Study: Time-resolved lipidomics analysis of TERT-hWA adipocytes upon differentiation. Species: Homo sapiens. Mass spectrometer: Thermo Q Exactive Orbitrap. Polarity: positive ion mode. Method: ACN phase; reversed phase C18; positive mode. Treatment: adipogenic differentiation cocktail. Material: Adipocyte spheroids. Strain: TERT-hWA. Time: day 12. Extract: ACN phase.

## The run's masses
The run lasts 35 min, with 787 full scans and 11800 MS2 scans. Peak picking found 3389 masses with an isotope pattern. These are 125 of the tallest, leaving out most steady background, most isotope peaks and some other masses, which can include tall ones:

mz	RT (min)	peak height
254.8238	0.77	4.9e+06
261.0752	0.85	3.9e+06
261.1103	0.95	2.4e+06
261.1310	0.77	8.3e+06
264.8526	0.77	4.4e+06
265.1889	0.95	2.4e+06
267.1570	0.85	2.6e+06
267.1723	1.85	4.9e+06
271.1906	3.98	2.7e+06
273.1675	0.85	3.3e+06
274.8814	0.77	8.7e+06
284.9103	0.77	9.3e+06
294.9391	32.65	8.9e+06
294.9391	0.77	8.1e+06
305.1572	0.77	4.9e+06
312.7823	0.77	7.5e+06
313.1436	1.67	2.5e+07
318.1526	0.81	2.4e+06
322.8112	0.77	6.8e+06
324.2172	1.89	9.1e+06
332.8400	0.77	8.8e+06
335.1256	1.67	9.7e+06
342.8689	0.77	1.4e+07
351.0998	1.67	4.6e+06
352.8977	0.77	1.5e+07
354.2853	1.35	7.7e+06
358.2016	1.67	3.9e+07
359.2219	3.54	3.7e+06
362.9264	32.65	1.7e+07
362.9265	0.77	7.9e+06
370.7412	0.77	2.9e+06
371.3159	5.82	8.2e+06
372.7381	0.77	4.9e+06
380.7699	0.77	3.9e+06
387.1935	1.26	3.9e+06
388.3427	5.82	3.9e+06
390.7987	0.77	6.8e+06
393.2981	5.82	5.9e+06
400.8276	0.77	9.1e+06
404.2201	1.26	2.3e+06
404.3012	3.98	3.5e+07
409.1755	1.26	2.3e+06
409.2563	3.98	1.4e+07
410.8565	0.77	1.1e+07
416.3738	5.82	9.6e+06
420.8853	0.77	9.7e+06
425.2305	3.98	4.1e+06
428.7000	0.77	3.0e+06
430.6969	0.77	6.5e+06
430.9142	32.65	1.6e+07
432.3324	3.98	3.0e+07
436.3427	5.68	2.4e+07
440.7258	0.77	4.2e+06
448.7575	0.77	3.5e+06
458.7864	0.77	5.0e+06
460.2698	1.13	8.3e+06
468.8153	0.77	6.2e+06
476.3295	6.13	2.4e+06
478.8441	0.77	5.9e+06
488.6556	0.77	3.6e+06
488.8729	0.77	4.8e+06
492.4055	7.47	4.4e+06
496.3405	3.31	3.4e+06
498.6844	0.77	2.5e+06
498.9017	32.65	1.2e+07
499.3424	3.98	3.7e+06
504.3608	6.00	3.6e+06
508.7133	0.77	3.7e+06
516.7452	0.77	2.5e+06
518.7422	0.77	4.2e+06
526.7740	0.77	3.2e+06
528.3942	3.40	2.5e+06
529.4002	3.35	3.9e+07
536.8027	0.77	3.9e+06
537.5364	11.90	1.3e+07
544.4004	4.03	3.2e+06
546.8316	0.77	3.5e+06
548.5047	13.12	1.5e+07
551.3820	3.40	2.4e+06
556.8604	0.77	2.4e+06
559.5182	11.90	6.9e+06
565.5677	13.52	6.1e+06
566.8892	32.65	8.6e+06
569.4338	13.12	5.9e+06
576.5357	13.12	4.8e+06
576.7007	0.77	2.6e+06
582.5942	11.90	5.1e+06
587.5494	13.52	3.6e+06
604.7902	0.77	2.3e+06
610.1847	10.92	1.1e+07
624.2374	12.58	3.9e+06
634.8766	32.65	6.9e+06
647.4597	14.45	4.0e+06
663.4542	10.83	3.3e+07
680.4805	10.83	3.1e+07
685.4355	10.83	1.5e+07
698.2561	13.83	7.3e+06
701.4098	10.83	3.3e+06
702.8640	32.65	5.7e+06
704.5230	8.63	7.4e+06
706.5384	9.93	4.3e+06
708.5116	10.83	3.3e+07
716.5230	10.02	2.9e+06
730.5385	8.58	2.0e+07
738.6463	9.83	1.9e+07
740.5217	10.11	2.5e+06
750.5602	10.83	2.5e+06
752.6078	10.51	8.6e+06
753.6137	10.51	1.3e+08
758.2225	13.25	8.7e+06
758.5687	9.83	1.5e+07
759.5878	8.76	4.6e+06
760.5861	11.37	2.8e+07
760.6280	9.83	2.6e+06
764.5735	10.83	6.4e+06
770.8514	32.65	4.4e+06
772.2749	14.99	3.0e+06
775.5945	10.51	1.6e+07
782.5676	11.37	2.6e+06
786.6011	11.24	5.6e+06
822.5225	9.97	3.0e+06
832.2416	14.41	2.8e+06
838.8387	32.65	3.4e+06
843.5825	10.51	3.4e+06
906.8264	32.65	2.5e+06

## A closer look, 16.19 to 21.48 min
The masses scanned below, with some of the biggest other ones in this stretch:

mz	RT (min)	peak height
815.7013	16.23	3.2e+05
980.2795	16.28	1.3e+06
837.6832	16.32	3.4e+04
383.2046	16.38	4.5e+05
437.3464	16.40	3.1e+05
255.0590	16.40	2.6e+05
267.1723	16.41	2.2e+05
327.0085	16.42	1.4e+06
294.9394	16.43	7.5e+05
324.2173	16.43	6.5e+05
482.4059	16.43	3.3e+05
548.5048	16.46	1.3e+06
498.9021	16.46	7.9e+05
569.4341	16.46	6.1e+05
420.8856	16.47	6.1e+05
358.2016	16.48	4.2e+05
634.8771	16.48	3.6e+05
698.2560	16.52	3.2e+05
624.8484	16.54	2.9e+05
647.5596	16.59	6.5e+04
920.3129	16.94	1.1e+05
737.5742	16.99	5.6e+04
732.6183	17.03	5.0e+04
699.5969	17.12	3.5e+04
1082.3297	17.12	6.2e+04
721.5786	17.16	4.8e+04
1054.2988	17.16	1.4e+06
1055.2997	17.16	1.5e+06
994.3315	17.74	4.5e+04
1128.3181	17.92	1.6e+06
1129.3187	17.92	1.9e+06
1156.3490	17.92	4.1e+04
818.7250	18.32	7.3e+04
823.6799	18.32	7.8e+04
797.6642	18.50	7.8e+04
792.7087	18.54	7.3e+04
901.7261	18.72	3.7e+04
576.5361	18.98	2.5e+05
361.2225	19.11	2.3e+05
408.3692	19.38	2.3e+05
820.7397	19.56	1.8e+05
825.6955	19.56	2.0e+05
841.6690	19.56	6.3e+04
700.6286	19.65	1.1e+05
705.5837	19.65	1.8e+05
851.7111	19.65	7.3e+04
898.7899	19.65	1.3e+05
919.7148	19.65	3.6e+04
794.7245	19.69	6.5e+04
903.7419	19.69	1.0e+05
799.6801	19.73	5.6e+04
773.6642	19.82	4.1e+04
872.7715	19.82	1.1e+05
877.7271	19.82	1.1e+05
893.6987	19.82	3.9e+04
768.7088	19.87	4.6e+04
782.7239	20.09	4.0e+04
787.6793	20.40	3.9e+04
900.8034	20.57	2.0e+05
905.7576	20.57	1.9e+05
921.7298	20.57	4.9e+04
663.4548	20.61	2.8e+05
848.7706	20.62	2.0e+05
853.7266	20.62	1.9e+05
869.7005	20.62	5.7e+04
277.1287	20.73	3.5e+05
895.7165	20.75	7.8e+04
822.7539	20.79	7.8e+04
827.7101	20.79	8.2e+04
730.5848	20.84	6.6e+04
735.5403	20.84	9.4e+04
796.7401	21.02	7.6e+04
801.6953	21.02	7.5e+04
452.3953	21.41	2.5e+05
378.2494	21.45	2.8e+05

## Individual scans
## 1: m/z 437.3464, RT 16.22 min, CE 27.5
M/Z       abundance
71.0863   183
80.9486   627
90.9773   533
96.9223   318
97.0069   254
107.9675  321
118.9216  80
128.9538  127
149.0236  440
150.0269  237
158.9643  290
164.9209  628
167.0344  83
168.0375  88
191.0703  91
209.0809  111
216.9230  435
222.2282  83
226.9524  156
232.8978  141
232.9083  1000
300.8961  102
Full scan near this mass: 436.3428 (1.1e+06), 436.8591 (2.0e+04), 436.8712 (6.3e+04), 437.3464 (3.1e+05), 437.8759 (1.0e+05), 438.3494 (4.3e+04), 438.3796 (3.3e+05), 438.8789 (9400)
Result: The ion is C26H46NO4+. The selected precursor is its M+1 isotope peak.

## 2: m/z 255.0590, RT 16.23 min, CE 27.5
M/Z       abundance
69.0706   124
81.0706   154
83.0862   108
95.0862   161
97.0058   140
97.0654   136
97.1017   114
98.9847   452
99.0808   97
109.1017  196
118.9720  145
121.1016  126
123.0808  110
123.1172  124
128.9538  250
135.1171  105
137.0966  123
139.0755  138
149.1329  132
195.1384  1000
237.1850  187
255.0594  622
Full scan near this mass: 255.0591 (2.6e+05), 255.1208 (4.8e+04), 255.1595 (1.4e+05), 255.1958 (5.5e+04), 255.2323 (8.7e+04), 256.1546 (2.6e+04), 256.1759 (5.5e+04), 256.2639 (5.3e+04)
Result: Unassigned. The spectrum may be mixed.

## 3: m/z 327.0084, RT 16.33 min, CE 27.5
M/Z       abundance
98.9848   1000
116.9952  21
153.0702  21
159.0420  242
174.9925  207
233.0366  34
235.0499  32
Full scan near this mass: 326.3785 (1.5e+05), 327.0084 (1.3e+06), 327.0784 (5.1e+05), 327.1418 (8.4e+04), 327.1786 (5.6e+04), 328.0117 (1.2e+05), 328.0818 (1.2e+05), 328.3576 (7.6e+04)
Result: Best ion formula, uncertain: C9H19Cl3O4P+.

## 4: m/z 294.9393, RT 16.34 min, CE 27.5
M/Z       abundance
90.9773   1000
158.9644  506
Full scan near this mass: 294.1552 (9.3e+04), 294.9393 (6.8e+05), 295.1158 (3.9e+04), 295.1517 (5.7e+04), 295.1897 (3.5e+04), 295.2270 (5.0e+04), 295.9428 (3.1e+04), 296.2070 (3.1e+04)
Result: Reads as salt cluster ion. (p = 0.80)

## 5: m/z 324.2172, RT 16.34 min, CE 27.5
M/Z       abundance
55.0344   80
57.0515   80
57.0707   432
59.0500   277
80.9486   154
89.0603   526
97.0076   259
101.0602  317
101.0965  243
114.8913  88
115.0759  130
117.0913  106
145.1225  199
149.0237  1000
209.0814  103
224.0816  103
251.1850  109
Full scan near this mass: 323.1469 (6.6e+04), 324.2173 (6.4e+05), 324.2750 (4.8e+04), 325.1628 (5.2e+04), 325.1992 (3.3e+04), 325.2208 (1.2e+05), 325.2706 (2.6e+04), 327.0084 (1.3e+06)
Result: [M+NH4]+ of C18H26O4; a weak lead is Dipentyl phthalate, CCCCCOC(=O)c1ccccc1C(=O)OCCCCC or something close to it. (p = 0.57).
Peaks:
- 57.0707 = C4H9+
- 59.0500 = C3H7O+
- 101.0602 = C5H9O2+
- 101.0965 = C6H13O+
- 115.0759 = C6H11O2+
- 117.0913 = C6H13O2+
- 145.1225 = C8H17O2+
- 149.0237 = C8H5O3+
- 209.0814 = C11H13O4+

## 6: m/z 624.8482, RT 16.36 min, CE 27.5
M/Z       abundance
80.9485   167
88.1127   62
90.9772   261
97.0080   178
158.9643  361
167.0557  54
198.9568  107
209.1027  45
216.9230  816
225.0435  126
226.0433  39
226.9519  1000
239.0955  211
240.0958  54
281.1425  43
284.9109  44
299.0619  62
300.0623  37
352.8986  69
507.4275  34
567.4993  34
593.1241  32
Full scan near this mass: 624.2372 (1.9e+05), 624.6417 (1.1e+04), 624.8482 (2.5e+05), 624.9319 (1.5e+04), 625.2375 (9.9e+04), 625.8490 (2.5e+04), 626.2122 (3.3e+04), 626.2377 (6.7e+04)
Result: Reads as inorganic or metal-containing ion. (p = 0.80)

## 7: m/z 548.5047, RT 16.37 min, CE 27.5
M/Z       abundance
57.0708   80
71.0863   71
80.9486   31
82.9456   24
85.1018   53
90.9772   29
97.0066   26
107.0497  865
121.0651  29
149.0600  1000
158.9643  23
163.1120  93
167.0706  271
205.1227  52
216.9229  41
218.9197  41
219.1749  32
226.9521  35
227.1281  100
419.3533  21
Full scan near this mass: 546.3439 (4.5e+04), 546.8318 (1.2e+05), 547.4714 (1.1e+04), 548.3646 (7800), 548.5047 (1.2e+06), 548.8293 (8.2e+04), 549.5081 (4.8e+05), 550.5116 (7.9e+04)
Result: [M+NH4]+ of C35H62O3; probably Irganox 1076, CCCCCCCCCCCCCCCCCCOC(=O)CCc1cc(C(C)(C)C)c(O)c(C(C)(C)C)c1 or a near isomer. (p = 0.83). Class: Fatty Acyls.
Peaks:
- 57.0708 = C4H9+
- 71.0863 = C5H11+
- 85.1018 = C6H13+
- 107.0497 = C7H7O+
- 149.0600 = C9H9O2+
- 163.1120 = C11H15O+
- 167.0706 = C9H11O3+
- 205.1227 = C13H17O2+

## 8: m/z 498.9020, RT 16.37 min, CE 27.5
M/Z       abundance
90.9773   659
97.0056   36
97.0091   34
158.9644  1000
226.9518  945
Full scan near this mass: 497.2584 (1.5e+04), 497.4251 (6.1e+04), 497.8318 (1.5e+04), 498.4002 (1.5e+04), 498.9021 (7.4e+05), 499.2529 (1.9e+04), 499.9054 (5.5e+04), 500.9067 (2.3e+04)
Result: Reads as salt cluster ion. (p = 0.96)

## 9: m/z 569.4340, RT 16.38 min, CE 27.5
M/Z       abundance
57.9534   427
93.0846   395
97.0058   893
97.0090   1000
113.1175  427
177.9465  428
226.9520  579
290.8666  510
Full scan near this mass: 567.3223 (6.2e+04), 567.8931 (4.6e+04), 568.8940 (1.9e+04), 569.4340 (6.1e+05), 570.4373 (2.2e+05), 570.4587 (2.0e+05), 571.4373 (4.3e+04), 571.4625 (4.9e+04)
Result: The ion is C35H62KO3+. This ion alone may not settle the call. Some main peaks are unassigned, so the spectrum may be mixed.

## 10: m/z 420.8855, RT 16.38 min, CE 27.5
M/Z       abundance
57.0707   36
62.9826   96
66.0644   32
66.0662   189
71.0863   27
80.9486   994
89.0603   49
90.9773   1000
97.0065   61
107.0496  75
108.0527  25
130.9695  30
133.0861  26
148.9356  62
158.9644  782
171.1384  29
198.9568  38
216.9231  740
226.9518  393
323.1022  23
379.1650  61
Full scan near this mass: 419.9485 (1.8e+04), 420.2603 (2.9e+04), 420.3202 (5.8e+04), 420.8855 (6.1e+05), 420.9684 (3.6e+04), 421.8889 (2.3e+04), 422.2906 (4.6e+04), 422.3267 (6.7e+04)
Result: Reads as inorganic or metal-containing ion. (p = 0.80)

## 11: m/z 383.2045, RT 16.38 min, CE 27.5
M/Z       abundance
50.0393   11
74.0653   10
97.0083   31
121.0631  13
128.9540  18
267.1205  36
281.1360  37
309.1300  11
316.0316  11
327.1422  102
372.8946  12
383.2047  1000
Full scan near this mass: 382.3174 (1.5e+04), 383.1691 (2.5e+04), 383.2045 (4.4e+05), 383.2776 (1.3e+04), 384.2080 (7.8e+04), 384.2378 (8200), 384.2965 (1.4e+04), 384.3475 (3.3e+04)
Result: [M+Na]+ of C18H32O7; best candidate, uncertain: Tributyl citrate, CCCCOC(=O)CC(O)(CC(=O)OCCCC)C(=O)OCCCC. (p = 0.56). Class: Carboxylic acids and derivatives.
Structure candidates for C18H32O7 [M+Na]+, most likely first:
- Tributyl citrate, CCCCOC(=O)CC(O)(CC(=O)OCCCC)C(=O)OCCCC (0.56)
- tris(2-methylpropyl) 2-hydroxypropane-1,2,3-tricarboxylate, CC(C)COC(=O)CC(O)(CC(=O)OCC(C)C)C(=O)OCC(C)C (0.07)
- other (0.37)
Peaks:
- 121.0631 = C6H10NaO+
- 267.1205 = C12H20NaO5+
- 281.1360 = C13H22NaO5+
- 327.1422 = C14H24NaO7+ (loss of C4H8)
- 383.2047 = precursor

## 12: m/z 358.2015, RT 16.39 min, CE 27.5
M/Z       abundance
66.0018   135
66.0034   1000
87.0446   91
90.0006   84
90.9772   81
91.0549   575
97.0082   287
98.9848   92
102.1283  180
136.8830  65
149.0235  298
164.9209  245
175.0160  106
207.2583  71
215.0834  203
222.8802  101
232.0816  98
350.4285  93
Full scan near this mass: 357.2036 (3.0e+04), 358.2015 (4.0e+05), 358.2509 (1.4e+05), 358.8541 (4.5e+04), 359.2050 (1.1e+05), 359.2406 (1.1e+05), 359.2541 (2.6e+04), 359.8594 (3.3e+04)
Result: Best ion formula, uncertain: C21H28NO4+. A better scan would help confirm this. Some main peaks are unassigned, so the spectrum may be mixed.

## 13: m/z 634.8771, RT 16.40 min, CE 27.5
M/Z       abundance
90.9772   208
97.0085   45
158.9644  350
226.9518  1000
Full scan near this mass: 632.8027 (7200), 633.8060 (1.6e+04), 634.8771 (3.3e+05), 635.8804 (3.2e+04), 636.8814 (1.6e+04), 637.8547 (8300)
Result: Reads as salt cluster ion. (p = 0.80)

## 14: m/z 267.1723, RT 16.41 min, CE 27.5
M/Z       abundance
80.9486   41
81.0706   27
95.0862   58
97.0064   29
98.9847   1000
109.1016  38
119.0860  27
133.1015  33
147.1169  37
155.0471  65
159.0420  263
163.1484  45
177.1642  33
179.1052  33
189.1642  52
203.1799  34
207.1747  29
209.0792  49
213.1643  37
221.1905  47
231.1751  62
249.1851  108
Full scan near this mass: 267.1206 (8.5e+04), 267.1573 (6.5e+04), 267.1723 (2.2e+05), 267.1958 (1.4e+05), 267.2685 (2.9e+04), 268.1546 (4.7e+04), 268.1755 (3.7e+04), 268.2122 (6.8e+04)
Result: [M+H]+ of C12H27O4P; probably Tributyl phosphate, CCCCOP(=O)(OCCCC)OCCCC or a near isomer. (p = 0.71) Class: Organic phosphoric acids and derivatives. The spectrum may be mixed.
Structure candidates for C12H27O4P [M+H]+, most likely first:
- Tributyl phosphate, CCCCOP(=O)(OCCCC)OCCCC (0.38)
- Triisobutyl phosphate, CC(C)COP(=O)(OCC(C)C)OCC(C)C (0.04)
- other (0.58)
Peaks:
- 95.0862 = C7H11+
- 98.9847 = H4O4P+
- 155.0471 = C4H12O4P+
- 163.1484 = C12H19+

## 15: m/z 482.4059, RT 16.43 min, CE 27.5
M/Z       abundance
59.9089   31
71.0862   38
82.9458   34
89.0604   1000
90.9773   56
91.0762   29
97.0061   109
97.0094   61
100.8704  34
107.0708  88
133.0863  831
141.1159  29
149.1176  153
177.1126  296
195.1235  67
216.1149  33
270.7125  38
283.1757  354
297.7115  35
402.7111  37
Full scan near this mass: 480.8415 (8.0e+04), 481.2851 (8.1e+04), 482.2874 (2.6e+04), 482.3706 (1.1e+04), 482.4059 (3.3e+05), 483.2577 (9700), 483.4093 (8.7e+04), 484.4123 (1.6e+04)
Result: Likely formula C25H52O7 ([M+NH4]+, ion C25H56NO7+). (p = 0.90). Class: Organooxygen compounds.
Structure candidates for C25H52O7 [M+NH4]+, most likely first:
- CCCCCCCCCCCCCOCCOCCOCCOCCOCCOCCO (0.27)
- CCCCCCCCCCCC(C)OCCOCCOCCOCCOCCOCCO (in silico) (0.08)
- other (0.65)
Peaks:
- 107.0708 = C4H11O3+
- 149.1176 = C7H17O3+
- 195.1235 = C8H19O5+
- 283.1757 = C12H27O7+

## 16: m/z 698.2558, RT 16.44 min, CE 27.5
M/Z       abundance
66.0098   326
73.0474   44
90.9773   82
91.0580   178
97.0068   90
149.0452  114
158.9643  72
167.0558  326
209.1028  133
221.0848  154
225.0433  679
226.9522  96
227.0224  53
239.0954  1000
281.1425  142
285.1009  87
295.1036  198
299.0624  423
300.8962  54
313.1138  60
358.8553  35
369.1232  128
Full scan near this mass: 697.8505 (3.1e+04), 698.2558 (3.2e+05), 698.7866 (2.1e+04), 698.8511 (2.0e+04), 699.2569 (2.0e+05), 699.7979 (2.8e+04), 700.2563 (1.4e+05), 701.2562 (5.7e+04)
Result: Reads as siloxane background ion. (p = 0.95)

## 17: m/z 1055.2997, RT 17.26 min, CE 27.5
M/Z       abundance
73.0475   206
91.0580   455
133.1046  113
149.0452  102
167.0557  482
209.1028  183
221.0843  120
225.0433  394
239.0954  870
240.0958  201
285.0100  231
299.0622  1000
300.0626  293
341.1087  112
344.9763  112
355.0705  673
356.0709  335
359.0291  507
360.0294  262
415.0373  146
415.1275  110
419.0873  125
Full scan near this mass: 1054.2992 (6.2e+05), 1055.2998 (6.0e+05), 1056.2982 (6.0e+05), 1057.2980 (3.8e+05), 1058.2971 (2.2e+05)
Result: Reads as siloxane background ion. (p = 0.95)

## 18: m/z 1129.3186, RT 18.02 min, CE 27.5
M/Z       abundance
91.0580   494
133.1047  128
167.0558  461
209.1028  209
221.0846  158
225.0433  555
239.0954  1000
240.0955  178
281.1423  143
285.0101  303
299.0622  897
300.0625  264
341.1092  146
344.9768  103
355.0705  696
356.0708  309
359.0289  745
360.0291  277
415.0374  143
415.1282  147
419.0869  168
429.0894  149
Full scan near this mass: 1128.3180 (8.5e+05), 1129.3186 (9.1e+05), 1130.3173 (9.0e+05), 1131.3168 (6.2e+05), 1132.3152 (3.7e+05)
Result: Reads as siloxane background ion. (p = 0.95)

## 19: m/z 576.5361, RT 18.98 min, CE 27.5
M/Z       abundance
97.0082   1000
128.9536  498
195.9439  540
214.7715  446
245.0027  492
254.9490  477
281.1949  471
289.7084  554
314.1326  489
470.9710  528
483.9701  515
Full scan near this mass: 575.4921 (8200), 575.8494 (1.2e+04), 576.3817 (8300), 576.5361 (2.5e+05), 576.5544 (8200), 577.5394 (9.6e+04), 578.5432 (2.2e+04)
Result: Reads as inorganic or metal-containing ion. (p = 0.65)

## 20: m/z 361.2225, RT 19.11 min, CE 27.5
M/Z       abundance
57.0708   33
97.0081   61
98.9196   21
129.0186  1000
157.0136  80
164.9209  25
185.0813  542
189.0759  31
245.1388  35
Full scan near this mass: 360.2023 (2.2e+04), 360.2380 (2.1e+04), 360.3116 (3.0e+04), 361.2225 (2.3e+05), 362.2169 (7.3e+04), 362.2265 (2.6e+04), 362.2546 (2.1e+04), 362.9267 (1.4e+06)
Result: [M+H]+ of C18H32O7, probably Tributyl citrate, CCCCOC(=O)CC(O)(CC(=O)OCCCC)C(=O)OCCCC. (p = 0.82). Class: Carboxylic acids and derivatives.
Structure candidates for C18H32O7 [M+H]+, most likely first:
- Tributyl citrate, CCCCOC(=O)CC(O)(CC(=O)OCCCC)C(=O)OCCCC (0.82)
- tris(2-methylpropyl) 2-hydroxypropane-1,2,3-tricarboxylate, CC(C)COC(=O)CC(O)(CC(=O)OCC(C)C)C(=O)OCC(C)C (0.05)
- other (0.13)
Peaks:
- 129.0186 = C5H5O4+
- 157.0136 = C6H5O5+
- 185.0813 = C9H13O4+

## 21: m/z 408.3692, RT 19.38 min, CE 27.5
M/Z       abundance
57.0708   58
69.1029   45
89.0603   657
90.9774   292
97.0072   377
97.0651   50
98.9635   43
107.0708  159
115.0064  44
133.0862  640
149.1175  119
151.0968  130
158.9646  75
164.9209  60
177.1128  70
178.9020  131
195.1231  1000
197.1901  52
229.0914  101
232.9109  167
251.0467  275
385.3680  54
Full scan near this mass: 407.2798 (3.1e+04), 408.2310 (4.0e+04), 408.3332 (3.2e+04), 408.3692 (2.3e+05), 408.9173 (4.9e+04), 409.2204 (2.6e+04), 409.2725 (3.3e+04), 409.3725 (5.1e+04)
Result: Best ion formula, uncertain: C22H50NO5+. (p = 0.64).
Structure candidates for C22H46O5 [M+NH4]+, most likely first:
- 2-[2-[2-(2-tetradecoxyethoxy)ethoxy]ethoxy]ethanol, CCCCCCCCCCCCCCOCCOCCOCCOCCO (0.39)
- CCCCCCCCCCCCC(C)OCCOCCOCCOCCO (in silico) (0.03)
- other (0.58)
Peaks:
- 57.0708 = C4H9+
- 97.0651 = C6H9O+
- 107.0708 = C4H11O3+
- 149.1175 = C7H17O3+
- 151.0968 = C6H15O4+
- 195.1231 = C8H19O5+
- 197.1901 = C13H25O+

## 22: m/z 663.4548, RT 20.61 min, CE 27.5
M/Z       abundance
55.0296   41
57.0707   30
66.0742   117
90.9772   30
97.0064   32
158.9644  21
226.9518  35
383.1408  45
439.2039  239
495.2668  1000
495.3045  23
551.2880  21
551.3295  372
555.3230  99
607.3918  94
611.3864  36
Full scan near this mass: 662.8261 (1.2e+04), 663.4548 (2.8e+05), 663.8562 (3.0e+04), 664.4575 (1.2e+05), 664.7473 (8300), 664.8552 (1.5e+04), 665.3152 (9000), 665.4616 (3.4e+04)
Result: [M+H]+ of C42H63O4P, probably Tris(2,4-di-tert-butylphenyl)phosphate, CC(C)(C)c1ccc(OP(=O)(Oc2ccc(C(C)(C)C)cc2C(C)(C)C)Oc2ccc(C(C)(C)C)cc2C(C)(C)C)c(C(C)(C)C)c1. (p = 0.77). Class: Organic phosphoric acids and derivatives.
Structure candidates for C42H63O4P [M+H]+, most likely first:
- Tris(2,4-di-tert-butylphenyl)phosphate, CC(C)(C)c1ccc(OP(=O)(Oc2ccc(C(C)(C)C)cc2C(C)(C)C)Oc2ccc(C(C)(C)C)cc2C(C)(C)C)c(C(C)(C)C)c1 (0.77)
- tris(3,5-ditert-butylphenyl) phosphate, CC(C)(C)c1cc(OP(=O)(Oc2cc(C(C)(C)C)cc(C(C)(C)C)c2)Oc2cc(C(C)(C)C)cc(C(C)(C)C)c2)cc(C(C)(C)C)c1 (0.04)
- other (0.19)
Peaks:
- 383.1408 = C22H24O4P+
- 439.2039 = C26H32O4P+
- 495.2668 = C30H40O4P+
- 551.3295 = C34H48O4P+
- 607.3918 = C38H56O4P+ (loss of C4H8)

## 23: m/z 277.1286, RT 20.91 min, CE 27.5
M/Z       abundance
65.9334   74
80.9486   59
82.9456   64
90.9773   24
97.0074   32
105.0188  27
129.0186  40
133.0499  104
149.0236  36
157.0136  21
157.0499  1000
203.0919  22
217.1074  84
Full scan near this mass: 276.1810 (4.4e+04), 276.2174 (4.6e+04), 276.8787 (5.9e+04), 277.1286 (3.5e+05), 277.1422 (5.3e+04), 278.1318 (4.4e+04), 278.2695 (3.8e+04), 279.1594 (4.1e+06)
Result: [M+H]+ of C12H20O7, probably Triethyl citrate, CCOC(=O)CC(O)(CC(=O)OCC)C(=O)OCC. (p = 0.88). Class: Carboxylic acids and derivatives.
Structure candidates for C12H20O7 [M+H]+, most likely first:
- Triethyl citrate, CCOC(=O)CC(O)(CC(=O)OCC)C(=O)OCC (0.88)
- other (0.12)
Peaks:
- 129.0186 = C5H5O4+
- 133.0499 = C5H9O4+
- 157.0499 = C7H9O4+
- 217.1074 = C10H17O5+ (loss of C2H4O2)

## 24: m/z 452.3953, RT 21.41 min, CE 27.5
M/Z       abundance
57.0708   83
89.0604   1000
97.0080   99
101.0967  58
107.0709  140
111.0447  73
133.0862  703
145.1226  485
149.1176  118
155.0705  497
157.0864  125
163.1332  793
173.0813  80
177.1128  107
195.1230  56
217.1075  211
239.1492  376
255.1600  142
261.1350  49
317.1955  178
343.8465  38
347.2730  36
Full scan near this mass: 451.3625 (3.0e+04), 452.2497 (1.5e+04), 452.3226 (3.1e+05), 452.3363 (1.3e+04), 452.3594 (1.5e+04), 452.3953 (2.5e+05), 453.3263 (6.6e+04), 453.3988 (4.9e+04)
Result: Likely formula C24H50O6 ([M+NH4]+, ion C24H54NO6+). (p = 0.79) The spectrum may be mixed.
Structure candidates for C24H50O6 [M+NH4]+, most likely first:
- CCCCCCCCCCCCCCOCCOCCOCCOCCOCCO (0.15)
- CCCCCCCCCCOCCOCCOCCOCCOCCOCCCC (0.09)
- other (0.76)
Peaks:
- 57.0708 = C4H9+
- 101.0967 = C6H13O+
- 107.0709 = C4H11O3+
- 111.0447 = C6H7O2+
- 145.1226 = C8H17O2+
- 149.1176 = C7H17O3+
- 155.0705 = C8H11O3+
- 157.0864 = C8H13O3+
- 163.1332 = C8H19O3+
- 173.0813 = C8H13O4+
- 195.1230 = C8H19O5+
- 239.1492 = C10H23O6+

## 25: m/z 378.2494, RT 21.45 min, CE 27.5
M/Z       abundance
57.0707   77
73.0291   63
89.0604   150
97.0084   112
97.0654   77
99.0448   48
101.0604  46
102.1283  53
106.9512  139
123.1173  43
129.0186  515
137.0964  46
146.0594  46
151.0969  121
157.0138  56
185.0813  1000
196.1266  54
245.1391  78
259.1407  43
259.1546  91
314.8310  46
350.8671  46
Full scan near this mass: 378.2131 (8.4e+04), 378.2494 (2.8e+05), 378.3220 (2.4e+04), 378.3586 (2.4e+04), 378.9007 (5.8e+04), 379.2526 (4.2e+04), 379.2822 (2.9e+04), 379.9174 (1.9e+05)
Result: [M+NH4]+ of C18H32O7, probably Tributyl citrate, CCCCOC(=O)CC(O)(CC(=O)OCCCC)C(=O)OCCCC. (p = 0.77). Class: Carboxylic acids and derivatives.
Structure candidates for C18H32O7 [M+NH4]+, most likely first:
- Tributyl citrate, CCCCOC(=O)CC(O)(CC(=O)OCCCC)C(=O)OCCCC (0.77)
- tris(2-methylpropyl) 2-hydroxypropane-1,2,3-tricarboxylate, CC(C)COC(=O)CC(O)(CC(=O)OCC(C)C)C(=O)OCC(C)C (0.05)
- other (0.18)
Peaks:
- 57.0707 = C4H9+
- 73.0291 = C3H5O2+
- 89.0604 = C4H9O2+
- 97.0654 = C6H9O+
- 99.0448 = C5H7O2+
- 101.0604 = C5H9O2+
- 123.1173 = C9H15+
- 129.0186 = C5H5O4+
- 137.0964 = C9H13O+
- 151.0969 = C6H15O4+
- 157.0138 = C6H5O5+
- 185.0813 = C9H13O4+
- 245.1391 = C12H21O5+
- 259.1546 = C13H23O5+

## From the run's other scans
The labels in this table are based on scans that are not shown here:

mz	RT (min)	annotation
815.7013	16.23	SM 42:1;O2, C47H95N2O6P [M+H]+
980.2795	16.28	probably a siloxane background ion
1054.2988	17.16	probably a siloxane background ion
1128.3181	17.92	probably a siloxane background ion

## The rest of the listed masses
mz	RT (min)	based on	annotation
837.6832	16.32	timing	probably [M+Na]+ of the molecule that gives 815.7013 (SM 42:1;O2)
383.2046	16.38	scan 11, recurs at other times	tentatively Tributyl citrate, C18H32O7 [M+Na]+, usually a lab contaminant (perhaps background, or a peak's tail)
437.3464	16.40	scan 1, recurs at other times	perhaps an isotope peak of C26H46NO4+ (perhaps background, or a peak's tail)
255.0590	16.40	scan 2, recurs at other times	unlabelled (perhaps background, or a peak's tail)
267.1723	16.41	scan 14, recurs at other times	likely Tributyl phosphate or an isomer, C12H27O4P [M+H]+ (the spectrum may be mixed), usually a lab contaminant (perhaps background, or a peak's tail)
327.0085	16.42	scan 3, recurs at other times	tentatively C9H19Cl3O4P+ (perhaps background, or a peak's tail)
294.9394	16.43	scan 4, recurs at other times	probably a salt cluster ion (perhaps background, or a peak's tail)
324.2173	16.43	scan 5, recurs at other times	tentatively Dipentyl phthalate or an isomer, C18H26O4 [M+NH4]+, usually a lab contaminant (perhaps background, or a peak's tail)
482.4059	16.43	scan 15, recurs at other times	probably C25H52O7 [M+NH4]+ (perhaps background, or a peak's tail)
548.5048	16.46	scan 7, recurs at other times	likely Irganox 1076 or an isomer, C35H62O3 [M+NH4]+, usually a lab contaminant (perhaps background, or a peak's tail)
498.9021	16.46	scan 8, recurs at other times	probably a salt cluster ion (perhaps background, or a peak's tail)
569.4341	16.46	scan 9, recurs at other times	probably C35H62KO3+ (the spectrum may be mixed) (perhaps background, or a peak's tail)
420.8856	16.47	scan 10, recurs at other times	probably an inorganic or metal-containing ion (perhaps background, or a peak's tail)
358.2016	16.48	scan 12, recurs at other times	tentatively C21H28NO4+ (the spectrum may be mixed) (perhaps background, or a peak's tail)
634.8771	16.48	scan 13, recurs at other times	probably a salt cluster ion (perhaps background, or a peak's tail)
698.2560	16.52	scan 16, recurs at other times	probably a siloxane background ion (perhaps background, or a peak's tail)
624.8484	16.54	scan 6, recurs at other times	probably an inorganic or metal-containing ion (perhaps background, or a peak's tail)
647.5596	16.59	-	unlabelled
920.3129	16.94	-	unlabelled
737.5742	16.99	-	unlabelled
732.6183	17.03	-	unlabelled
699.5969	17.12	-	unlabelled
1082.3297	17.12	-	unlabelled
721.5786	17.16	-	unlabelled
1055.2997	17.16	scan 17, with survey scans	probably an isotope peak of 1054.2988
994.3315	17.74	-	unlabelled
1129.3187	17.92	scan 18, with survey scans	probably an isotope peak of 1128.3181
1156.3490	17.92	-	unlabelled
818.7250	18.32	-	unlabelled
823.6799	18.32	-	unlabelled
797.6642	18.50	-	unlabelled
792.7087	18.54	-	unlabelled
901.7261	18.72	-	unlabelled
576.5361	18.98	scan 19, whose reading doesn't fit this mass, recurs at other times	unlabelled (perhaps background, or a peak's tail)
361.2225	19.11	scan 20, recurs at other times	likely Tributyl citrate, C18H32O7 [M+H]+, usually a lab contaminant (perhaps background, or a peak's tail)
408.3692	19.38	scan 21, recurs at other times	tentatively C22H50NO5+ (perhaps background, or a peak's tail)
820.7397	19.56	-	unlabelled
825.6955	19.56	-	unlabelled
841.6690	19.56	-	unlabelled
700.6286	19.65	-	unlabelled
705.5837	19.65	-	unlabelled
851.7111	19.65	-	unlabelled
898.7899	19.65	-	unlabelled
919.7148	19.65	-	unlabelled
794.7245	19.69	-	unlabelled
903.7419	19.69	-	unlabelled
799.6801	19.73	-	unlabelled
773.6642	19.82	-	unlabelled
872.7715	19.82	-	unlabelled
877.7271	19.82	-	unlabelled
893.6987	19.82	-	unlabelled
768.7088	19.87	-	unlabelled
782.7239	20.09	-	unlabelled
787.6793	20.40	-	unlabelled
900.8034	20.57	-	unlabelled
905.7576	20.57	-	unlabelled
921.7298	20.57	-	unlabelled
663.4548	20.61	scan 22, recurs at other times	likely Tris(2,4-di-tert-butylphenyl)phosphate, C42H63O4P [M+H]+, usually a lab contaminant (perhaps background, or a peak's tail)
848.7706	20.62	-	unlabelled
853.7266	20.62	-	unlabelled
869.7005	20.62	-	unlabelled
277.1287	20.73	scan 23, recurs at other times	likely Triethyl citrate, C12H20O7 [M+H]+, usually a lab contaminant (perhaps background, or a peak's tail)
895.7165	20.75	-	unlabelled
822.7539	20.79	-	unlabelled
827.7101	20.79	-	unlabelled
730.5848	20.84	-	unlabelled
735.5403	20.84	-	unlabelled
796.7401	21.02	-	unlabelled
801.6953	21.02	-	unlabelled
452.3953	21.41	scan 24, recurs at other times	probably C24H50O6 [M+NH4]+ (the spectrum may be mixed) (perhaps background, or a peak's tail)
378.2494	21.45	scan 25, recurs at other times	likely Tributyl citrate, C18H32O7 [M+NH4]+, usually a lab contaminant (perhaps background, or a peak's tail)

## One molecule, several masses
- At 16.23 min, 2 masses probably come from one molecule, SM 42:1;O2 (C47H95N2O6P): 815.7013 [M+H]+ and 837.6832 [M+Na]+.